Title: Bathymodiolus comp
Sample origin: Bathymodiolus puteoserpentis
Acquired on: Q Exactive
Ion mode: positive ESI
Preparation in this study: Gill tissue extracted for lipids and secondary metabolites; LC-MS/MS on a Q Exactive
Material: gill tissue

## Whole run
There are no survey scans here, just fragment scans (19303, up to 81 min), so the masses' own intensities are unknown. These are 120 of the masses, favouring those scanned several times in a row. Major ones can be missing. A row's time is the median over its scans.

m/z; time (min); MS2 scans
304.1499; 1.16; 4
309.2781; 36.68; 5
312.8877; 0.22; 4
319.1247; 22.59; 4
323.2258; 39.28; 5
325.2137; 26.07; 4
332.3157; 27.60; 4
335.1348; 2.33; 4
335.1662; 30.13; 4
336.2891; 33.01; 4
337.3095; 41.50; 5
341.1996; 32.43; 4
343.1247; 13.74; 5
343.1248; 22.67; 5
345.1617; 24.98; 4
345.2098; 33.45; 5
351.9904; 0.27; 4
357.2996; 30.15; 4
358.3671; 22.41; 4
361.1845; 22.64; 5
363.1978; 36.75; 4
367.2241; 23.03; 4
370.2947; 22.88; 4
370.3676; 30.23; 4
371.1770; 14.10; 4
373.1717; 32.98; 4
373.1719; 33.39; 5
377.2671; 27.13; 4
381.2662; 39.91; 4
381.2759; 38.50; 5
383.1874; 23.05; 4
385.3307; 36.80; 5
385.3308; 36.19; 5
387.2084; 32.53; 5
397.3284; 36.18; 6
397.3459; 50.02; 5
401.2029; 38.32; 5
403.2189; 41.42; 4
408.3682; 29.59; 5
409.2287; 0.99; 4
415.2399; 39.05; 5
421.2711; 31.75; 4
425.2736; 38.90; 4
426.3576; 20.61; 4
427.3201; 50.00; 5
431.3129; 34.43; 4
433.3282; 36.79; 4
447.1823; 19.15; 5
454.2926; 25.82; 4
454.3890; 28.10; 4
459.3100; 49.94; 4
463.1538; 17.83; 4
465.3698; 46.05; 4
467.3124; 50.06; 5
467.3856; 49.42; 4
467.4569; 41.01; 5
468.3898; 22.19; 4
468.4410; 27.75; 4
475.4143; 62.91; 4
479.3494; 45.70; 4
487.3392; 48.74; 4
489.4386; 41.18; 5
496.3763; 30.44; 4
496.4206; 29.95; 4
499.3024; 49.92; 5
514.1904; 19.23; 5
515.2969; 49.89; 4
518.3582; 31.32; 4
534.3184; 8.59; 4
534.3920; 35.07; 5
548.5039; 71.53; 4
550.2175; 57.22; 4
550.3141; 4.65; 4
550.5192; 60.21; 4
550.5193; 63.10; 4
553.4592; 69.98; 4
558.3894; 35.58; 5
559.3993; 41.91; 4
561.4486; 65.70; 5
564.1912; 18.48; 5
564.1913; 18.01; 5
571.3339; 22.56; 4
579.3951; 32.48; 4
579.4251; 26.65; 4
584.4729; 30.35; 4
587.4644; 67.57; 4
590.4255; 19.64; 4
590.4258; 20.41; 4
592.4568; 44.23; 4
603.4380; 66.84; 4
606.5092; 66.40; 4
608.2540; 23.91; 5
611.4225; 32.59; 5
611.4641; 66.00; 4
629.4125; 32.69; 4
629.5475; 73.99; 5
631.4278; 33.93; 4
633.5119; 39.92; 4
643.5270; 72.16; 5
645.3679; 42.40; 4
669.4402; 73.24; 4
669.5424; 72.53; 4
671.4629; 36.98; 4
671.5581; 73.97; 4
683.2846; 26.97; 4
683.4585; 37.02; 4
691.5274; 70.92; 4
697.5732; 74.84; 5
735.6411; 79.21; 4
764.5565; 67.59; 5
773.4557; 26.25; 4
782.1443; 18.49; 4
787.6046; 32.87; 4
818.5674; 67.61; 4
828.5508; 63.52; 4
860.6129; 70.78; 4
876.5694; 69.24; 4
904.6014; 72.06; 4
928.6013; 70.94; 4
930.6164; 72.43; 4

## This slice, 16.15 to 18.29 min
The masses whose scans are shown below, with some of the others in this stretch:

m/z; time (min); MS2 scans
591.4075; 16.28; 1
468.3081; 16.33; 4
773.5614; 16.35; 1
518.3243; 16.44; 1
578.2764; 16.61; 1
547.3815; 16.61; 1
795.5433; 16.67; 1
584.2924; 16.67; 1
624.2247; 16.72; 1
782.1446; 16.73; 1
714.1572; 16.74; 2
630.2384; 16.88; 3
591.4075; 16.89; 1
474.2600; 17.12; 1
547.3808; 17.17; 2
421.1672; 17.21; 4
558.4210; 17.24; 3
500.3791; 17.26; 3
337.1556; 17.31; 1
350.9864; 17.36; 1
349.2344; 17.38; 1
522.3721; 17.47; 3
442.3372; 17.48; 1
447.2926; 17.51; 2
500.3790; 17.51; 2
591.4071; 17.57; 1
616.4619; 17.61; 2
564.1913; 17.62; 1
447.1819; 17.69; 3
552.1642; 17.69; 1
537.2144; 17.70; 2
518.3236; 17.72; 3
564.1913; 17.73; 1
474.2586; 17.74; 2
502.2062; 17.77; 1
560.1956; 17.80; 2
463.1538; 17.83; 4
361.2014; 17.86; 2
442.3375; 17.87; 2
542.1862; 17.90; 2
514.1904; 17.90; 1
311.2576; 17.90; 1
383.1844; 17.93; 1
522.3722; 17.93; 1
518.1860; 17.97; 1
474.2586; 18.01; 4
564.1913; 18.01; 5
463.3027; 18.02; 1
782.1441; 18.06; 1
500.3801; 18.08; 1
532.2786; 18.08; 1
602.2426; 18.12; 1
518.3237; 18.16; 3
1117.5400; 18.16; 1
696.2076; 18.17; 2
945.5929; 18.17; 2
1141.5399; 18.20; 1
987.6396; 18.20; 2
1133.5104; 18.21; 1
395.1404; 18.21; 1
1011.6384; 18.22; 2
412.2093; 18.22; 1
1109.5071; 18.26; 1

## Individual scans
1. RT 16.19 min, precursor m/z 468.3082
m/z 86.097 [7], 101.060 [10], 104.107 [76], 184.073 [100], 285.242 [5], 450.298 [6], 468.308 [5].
LPC 14:0, C22H46NO7P, [M+H]+; lysophosphatidylcholine by its class-specific fragments.
Peaks: 86.097 C5H12N+; 101.060 C5H9O2+; 104.107 C5H14NO+; 184.073 C5H15NO4P+; 285.242 C17H33O3+; 450.298 C22H45NO6P+ (loss of H2O); 468.308 C22H47NO7P+ (precursor)

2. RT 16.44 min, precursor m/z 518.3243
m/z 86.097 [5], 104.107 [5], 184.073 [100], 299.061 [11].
Level 3: LPC 18:3 | C26H48NO7P | [M+H]+. The chain is known only by its carbons and double bonds.
Peaks: 86.097 C5H12N+; 104.107 C5H14NO+; 184.073 C5H15NO4P+

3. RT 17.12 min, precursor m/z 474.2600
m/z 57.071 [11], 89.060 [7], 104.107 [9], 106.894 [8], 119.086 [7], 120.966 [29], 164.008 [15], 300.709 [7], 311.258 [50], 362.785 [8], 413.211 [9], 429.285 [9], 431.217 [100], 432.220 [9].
Lipid LPE 16:1 (C21H42NO7P, [M+Na]+); chains and positions are not fixed.
Peaks: 57.071 C4H9+; 89.060 C4H9O2+; 104.107 C5H14NO+; 119.086 C9H11+; 164.008 C2H8NNaO4P+; 311.258 C19H35O3+; 431.217 C19H37NaO7P+ (loss of C2H5N)

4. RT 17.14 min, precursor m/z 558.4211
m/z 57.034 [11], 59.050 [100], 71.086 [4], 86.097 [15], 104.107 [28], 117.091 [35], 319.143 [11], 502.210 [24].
The ion is C27H60NO10+. Likely class: Organooxygen compounds.
Peaks: 57.034 C3H5O+; 59.050 C3H7O+; 71.086 C5H11+; 117.091 C6H13O2+

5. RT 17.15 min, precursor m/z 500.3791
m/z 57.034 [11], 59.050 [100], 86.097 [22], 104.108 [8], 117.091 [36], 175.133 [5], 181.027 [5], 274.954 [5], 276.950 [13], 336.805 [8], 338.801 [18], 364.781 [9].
The ion is C24H54NO9+. Likely class: Organooxygen compounds.
Peaks: 57.034 C3H5O+; 59.050 C3H7O+; 117.091 C6H13O2+; 175.133 C9H19O3+

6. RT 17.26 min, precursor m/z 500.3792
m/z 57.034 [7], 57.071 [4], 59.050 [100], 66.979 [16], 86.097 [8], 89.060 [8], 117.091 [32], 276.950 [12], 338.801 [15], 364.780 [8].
[M+NH4]+ of C24H50O9: PPG (8), CC(O)COC(C)COC(C)COC(C)COC(C)COC(C)COC(C)COC(C)CO, or an isomer much like it.
Peaks: 57.034 C3H5O+; 57.071 C4H9+; 59.050 C3H7O+; 89.060 C4H9O2+; 117.091 C6H13O2+
Possible structures for C24H50O9 [M+NH4]+ (probability): PPG (8), CC(O)COC(C)COC(C)COC(C)COC(C)COC(C)COC(C)COC(C)CO, p=0.39; CC(O)COC(C)COC(C)COC(C)COCC(C)OCC(C)OCC(C)OCC(C)O, p=0.10; not listed, p=0.51

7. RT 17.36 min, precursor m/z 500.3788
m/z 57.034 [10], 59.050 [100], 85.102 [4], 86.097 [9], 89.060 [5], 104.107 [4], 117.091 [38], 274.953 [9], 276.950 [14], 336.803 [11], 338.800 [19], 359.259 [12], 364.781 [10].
[M+NH4]+ of C24H50O9: PPG (8), CC(O)COC(C)COC(C)COC(C)COC(C)COC(C)COC(C)COC(C)CO, or an isomer much like it. Likely class: Organooxygen compounds.
Peaks: 57.034 C3H5O+; 59.050 C3H7O+; 85.102 C6H13+; 89.060 C4H9O2+; 117.091 C6H13O2+
Possible structures for C24H50O9 [M+NH4]+ (probability): PPG (8), CC(O)COC(C)COC(C)COC(C)COC(C)COC(C)COC(C)COC(C)CO, p=0.39; CC(O)COC(C)COC(C)COC(C)COCC(C)OCC(C)OCC(C)OCC(C)O, p=0.10; not listed, p=0.51

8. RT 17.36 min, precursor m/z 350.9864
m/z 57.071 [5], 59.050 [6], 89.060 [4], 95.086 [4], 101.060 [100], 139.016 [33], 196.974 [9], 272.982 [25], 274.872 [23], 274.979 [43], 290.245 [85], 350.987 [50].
Best ion formula, uncertain: C9H18Cl3NaO4P+. What was isolated is the M+2 isotope of that ion.

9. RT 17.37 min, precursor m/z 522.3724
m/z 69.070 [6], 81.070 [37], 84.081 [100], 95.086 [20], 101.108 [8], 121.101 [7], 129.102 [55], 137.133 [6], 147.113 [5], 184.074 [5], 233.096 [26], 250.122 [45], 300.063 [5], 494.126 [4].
Likely formula C29H51N3O3S ([M+H]+, ion C29H52N3O3S+).
Peaks: 69.070 C5H9+; 81.070 C6H9+; 84.081 C5H10N+; 95.086 C7H11+; 101.108 C5H13N2+; 121.101 C9H13+; 129.102 C6H13N2O+; 137.133 C10H17+; 147.113 C6H15N2O2+; 233.096 C9H17N2O3S+; 250.122 C9H20N3O3S+
Possible structures for C29H51N3O3S [M+H]+ (probability): CC(C)=CCCC(C)=CCCC(C)=CCCC(C)=CCSCC(NC(=O)C(N)CCCCN)C(=O)O (in silico), p=0.22; not listed, p=0.78

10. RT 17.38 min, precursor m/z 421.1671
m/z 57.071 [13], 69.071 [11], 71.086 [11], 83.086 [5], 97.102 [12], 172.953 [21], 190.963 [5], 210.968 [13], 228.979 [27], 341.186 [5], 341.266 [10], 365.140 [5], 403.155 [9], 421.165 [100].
By mass alone: 97.102 C7H13+, 83.086 C6H11+, 71.086 C5H11+, 69.071 C5H9+, 57.071 C4H9+.

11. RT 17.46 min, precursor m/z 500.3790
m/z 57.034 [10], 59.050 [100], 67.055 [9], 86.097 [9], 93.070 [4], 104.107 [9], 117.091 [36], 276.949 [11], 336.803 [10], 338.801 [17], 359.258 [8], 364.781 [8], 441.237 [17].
[M+NH4]+ of C24H50O9: PPG (8), CC(O)COC(C)COC(C)COC(C)COC(C)COC(C)COC(C)COC(C)CO, or an isomer much like it. Likely class: Organooxygen compounds.
Peaks: 57.034 C3H5O+; 59.050 C3H7O+; 67.055 C5H7+; 93.070 C7H9+; 117.091 C6H13O2+
Possible structures for C24H50O9 [M+NH4]+ (probability): PPG (8), CC(O)COC(C)COC(C)COC(C)COC(C)COC(C)COC(C)COC(C)CO, p=0.39; CC(O)COC(C)COC(C)COC(C)COCC(C)OCC(C)OCC(C)OCC(C)O, p=0.10; not listed, p=0.51

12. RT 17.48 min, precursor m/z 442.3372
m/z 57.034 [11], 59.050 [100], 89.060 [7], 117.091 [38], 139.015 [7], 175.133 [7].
[M+NH4]+ of C21H44O8: PPG (7), CC(O)COC(C)COC(C)COC(C)COC(C)COC(C)COC(C)CO, or an isomer much like it. Likely class: Organooxygen compounds.
Peaks: 57.034 C3H5O+; 59.050 C3H7O+; 89.060 C4H9O2+; 117.091 C6H13O2+; 175.133 C9H19O3+
Possible structures for C21H44O8 [M+NH4]+ (probability): PPG (7), CC(O)COC(C)COC(C)COC(C)COC(C)COC(C)COC(C)CO, p=0.33; CC(O)COCC(C)OCC(C)OCC(C)OCC(C)OCC(C)OCC(C)O, p=0.06; not listed, p=0.61

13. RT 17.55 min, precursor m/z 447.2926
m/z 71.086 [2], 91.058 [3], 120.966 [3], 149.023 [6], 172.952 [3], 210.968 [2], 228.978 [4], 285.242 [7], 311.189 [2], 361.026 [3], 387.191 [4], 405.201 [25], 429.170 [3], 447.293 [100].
The ion is C21H44NaO8+. Another ion of the same compound would help confirm this.

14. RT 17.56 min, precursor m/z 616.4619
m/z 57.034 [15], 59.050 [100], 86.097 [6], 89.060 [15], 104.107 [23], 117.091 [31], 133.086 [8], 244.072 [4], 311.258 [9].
The ion is C30H66NO11+. Likely class: Organooxygen compounds.
Peaks: 57.034 C3H5O+; 59.050 C3H7O+; 89.060 C4H9O2+; 117.091 C6H13O2+; 133.086 C6H13O3+; 311.258 C19H35O3+

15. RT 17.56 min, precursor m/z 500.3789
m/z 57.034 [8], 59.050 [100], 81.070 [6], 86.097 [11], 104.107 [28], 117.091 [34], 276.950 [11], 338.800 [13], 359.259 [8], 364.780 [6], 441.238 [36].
The ion is C24H54NO9+. Likely class: Organooxygen compounds.
Peaks: 57.034 C3H5O+; 59.050 C3H7O+; 81.070 C6H9+; 117.091 C6H13O2+

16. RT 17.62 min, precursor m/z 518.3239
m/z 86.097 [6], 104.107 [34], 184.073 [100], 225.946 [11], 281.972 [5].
Level 3: LPC 18:3 | C26H48NO7P | [M+H]+.
Peaks: 86.097 C5H12N+; 104.107 C5H14NO+; 184.073 C5H15NO4P+

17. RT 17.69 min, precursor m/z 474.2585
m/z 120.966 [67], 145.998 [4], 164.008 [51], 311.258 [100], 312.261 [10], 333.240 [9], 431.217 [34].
The ion is C21H42NNaO7P+.

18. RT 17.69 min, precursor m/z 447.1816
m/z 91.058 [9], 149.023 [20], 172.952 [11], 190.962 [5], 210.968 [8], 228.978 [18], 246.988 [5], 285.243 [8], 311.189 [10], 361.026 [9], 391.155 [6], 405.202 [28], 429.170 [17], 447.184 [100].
Unassigned.

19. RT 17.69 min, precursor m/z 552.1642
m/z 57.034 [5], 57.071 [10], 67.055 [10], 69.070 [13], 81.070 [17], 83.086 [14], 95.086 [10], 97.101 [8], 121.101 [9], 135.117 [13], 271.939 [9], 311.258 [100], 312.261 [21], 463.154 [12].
By mass alone: 121.101 C9H13+, 97.101 C7H13+, 95.086 C7H11+, 83.086 C6H11+, 81.070 C6H9+, 69.070 C5H9+, 67.055 C5H7+, 57.071 C4H9+, 57.034 C3H5O+.

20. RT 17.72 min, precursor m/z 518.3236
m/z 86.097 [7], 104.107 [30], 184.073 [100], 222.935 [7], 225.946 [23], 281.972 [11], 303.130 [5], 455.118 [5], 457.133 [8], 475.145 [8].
lysophosphatidylcholine; LPC 18:3; C26H48NO7P; [M+H]+. The chain is known only by its carbons and double bonds.
Peaks: 86.097 C5H12N+; 104.107 C5H14NO+; 184.073 C5H15NO4P+

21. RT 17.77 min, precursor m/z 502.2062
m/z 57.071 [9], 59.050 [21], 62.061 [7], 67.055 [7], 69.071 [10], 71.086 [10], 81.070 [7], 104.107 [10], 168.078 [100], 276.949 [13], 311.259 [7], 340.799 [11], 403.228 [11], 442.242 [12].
By mass alone: 104.107 C5H14NO+, 81.070 C6H9+, 71.086 C5H11+, 69.071 C5H9+, 67.055 C5H7+, 62.061 C2H8NO+, 57.071 C4H9+.

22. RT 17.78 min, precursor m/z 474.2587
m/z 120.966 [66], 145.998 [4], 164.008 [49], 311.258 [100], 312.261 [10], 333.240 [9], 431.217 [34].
Likely formula C21H42NO7P ([M+Na]+, ion C21H42NNaO7P+).
Peaks: 145.998 C2H6NNaO3P+; 164.008 C2H8NNaO4P+; 311.258 C17H36NaO3+; 333.240 C19H34NaO3+

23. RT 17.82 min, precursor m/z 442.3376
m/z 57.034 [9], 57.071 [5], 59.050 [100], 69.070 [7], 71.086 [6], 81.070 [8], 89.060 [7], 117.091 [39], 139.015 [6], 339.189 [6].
[M+NH4]+ of C21H44O8: PPG (7), CC(O)COC(C)COC(C)COC(C)COC(C)COC(C)COC(C)CO, or an isomer much like it. Likely class: Organooxygen compounds.
Peaks: 57.034 C3H5O+; 57.071 C4H9+; 59.050 C3H7O+; 69.070 C5H9+; 71.086 C5H11+; 81.070 C6H9+; 89.060 C4H9O2+; 117.091 C6H13O2+
Possible structures for C21H44O8 [M+NH4]+ (probability): PPG (7), CC(O)COC(C)COC(C)COC(C)COC(C)COC(C)COC(C)CO, p=0.33; CC(O)COCC(C)OCC(C)OCC(C)OCC(C)OCC(C)OCC(C)O, p=0.06; not listed, p=0.61

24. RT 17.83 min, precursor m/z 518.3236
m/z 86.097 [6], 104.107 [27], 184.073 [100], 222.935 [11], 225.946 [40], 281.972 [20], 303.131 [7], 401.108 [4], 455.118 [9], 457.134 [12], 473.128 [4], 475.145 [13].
Lipid: LPC 18:3 (C26H48NO7P, [M+H]+).
Peaks: 86.097 C5H12N+; 104.107 C5H14NO+; 184.073 C5H15NO4P+

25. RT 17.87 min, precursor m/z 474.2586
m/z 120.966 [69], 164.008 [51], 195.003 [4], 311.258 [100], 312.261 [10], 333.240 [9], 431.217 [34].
Likely formula C21H42NO7P ([M+Na]+, ion C21H42NNaO7P+). Likely class: Glycerophospholipids.
Peaks: 164.008 C2H8NNaO4P+; 195.003 C3H9NaO6P+; 311.258 C17H36NaO3+; 431.217 C19H37NaO7P+ (loss of C2H5N)

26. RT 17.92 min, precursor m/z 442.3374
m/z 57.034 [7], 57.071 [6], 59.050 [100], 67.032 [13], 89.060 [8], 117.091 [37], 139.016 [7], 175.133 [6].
[M+NH4]+ of C21H44O8: PPG (7), CC(O)COC(C)COC(C)COC(C)COC(C)COC(C)COC(C)CO, or an isomer much like it. Likely class: Organooxygen compounds.
Peaks: 57.034 C3H5O+; 57.071 C4H9+; 59.050 C3H7O+; 89.060 C4H9O2+; 117.091 C6H13O2+; 175.133 C9H19O3+
Possible structures for C21H44O8 [M+NH4]+ (probability): PPG (7), CC(O)COC(C)COC(C)COC(C)COC(C)COC(C)COC(C)CO, p=0.33; CC(O)COCC(C)OCC(C)OCC(C)OCC(C)OCC(C)OCC(C)O, p=0.06; not listed, p=0.61

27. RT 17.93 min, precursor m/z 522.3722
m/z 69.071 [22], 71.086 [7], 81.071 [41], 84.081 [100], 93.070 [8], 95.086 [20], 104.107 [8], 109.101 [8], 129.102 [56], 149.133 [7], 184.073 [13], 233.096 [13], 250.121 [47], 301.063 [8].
Likely formula C29H51N3O3S ([M+H]+, ion C29H52N3O3S+).
Peaks: 69.071 C5H9+; 71.086 C5H11+; 81.071 C6H9+; 84.081 C5H10N+; 93.070 C7H9+; 95.086 C7H11+; 104.107 C5H14NO+; 109.101 C8H13+; 129.102 C6H13N2O+; 149.133 C11H17+
Possible structures for C29H51N3O3S [M+H]+ (probability): CC(C)=CCCC(C)=CCCC(C)=CCCC(C)=CCSCC(NC(=O)C(N)CCCCN)C(=O)O (in silico), p=0.22; not listed, p=0.78

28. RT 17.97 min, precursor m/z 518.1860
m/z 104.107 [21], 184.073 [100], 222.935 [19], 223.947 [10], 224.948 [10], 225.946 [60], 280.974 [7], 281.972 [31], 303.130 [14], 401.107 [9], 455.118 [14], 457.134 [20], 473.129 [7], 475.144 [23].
By mass alone: 104.107 C5H14NO+. Possible markers: 104.107 (choline).

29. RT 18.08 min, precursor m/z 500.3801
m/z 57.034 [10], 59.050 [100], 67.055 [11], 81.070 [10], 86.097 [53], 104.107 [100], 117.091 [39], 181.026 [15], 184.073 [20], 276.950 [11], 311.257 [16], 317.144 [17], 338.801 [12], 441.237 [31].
The ion is C24H54NO9+.
Peaks: 57.034 C3H5O+; 59.050 C3H7O+; 67.055 C5H7+; 81.070 C6H9+; 117.091 C6H13O2+

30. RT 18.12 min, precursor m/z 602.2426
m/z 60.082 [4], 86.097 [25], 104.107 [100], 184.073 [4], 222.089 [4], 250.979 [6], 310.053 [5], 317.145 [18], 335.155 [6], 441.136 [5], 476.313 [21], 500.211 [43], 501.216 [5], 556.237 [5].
By mass alone: 104.107 C5H14NO+, 86.097 C5H12N+. Possible markers: 104.107 (choline).

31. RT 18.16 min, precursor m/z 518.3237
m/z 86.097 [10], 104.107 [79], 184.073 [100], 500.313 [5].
Lipid: LPC 18:3 (C26H48NO7P, [M+H]+). Double-bond position and branching are not determined.
Peaks: 86.097 C5H12N+; 104.107 C5H14NO+; 184.073 C5H15NO4P+; 500.313 C26H47NO6P+ (loss of H2O)

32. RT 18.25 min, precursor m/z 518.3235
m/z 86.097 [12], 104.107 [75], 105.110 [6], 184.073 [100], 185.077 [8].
Fragments are those of a lysophosphatidylcholine. Mass fits LPC 18:3, C26H48NO7P, as [M+H]+.
Peaks: 86.097 C5H12N+; 104.107 C5H14NO+; 184.073 C5H15NO4P+

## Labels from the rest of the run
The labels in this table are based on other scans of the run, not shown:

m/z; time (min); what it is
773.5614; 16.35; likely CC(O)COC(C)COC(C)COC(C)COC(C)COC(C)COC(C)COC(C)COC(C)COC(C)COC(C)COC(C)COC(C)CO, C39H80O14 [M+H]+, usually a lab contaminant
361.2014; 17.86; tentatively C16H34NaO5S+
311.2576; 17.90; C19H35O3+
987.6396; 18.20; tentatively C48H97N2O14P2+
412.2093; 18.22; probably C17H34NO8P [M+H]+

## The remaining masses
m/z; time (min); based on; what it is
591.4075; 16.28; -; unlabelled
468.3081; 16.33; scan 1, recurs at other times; LPC 14:0, C22H46NO7P [M+H]+ (perhaps background, or a peak's tail)
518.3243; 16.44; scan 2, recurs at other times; LPC 18:3, C26H48NO7P [M+H]+ (perhaps background, or a peak's tail)
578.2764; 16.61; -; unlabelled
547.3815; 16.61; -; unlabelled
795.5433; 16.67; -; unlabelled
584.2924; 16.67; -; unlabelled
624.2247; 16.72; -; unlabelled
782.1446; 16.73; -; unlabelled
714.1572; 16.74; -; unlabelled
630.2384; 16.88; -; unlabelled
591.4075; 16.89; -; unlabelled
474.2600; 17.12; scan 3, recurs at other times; LPE 16:1, C21H42NO7P [M+Na]+ (perhaps background, or a peak's tail)
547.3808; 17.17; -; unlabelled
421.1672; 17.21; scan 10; unlabelled
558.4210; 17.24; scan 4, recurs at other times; C27H60NO10+ (perhaps background, or a peak's tail)
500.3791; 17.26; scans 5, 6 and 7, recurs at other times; PPG (8) or an isomer, C24H50O9 [M+NH4]+, usually a lab contaminant (perhaps background, or a peak's tail)
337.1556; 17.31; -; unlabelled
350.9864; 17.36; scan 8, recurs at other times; perhaps an isotope peak of C9H18Cl3NaO4P+ (perhaps background, or a peak's tail)
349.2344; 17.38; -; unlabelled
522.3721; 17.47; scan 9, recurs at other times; probably C29H51N3O3S [M+H]+ (perhaps background, or a peak's tail)
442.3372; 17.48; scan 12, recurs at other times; PPG (7) or an isomer, C21H44O8 [M+NH4]+, usually a lab contaminant (perhaps background, or a peak's tail)
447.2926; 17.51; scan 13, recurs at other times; probably C21H44NaO8+ (perhaps background, or a peak's tail)
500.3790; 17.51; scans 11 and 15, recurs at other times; PPG (8) or an isomer, C24H50O9 [M+NH4]+, usually a lab contaminant (perhaps background, or a peak's tail)
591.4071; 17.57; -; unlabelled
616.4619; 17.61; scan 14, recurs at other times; C30H66NO11+ (perhaps background, or a peak's tail)
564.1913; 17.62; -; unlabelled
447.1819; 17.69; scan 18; unlabelled
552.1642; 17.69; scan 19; unlabelled
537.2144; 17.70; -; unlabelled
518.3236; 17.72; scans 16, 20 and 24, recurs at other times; LPC 18:3, C26H48NO7P [M+H]+ (perhaps background, or a peak's tail)
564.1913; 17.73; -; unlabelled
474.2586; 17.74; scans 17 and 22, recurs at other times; probably C21H42NO7P [M+Na]+ (perhaps background, or a peak's tail)
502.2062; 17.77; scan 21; unlabelled
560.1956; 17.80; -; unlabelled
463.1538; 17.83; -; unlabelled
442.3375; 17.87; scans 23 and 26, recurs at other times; PPG (7) or an isomer, C21H44O8 [M+NH4]+, usually a lab contaminant (perhaps background, or a peak's tail)
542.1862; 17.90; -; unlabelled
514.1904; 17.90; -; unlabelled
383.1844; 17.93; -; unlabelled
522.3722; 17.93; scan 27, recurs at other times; probably C29H51N3O3S [M+H]+ (perhaps background, or a peak's tail)
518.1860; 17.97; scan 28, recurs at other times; unlabelled (perhaps background, or a peak's tail)
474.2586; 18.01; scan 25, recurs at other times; probably C21H42NO7P [M+Na]+ (perhaps background, or a peak's tail)
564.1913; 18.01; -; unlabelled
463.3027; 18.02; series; likely a PEG-type polymer or detergent, in a series with steps of C2H4O
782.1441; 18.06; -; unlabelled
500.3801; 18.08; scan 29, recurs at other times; C24H54NO9+ (perhaps background, or a peak's tail)
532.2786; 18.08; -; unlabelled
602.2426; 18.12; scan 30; unlabelled
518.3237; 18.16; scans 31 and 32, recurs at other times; LPC 18:3, C26H48NO7P [M+H]+ (perhaps background, or a peak's tail)
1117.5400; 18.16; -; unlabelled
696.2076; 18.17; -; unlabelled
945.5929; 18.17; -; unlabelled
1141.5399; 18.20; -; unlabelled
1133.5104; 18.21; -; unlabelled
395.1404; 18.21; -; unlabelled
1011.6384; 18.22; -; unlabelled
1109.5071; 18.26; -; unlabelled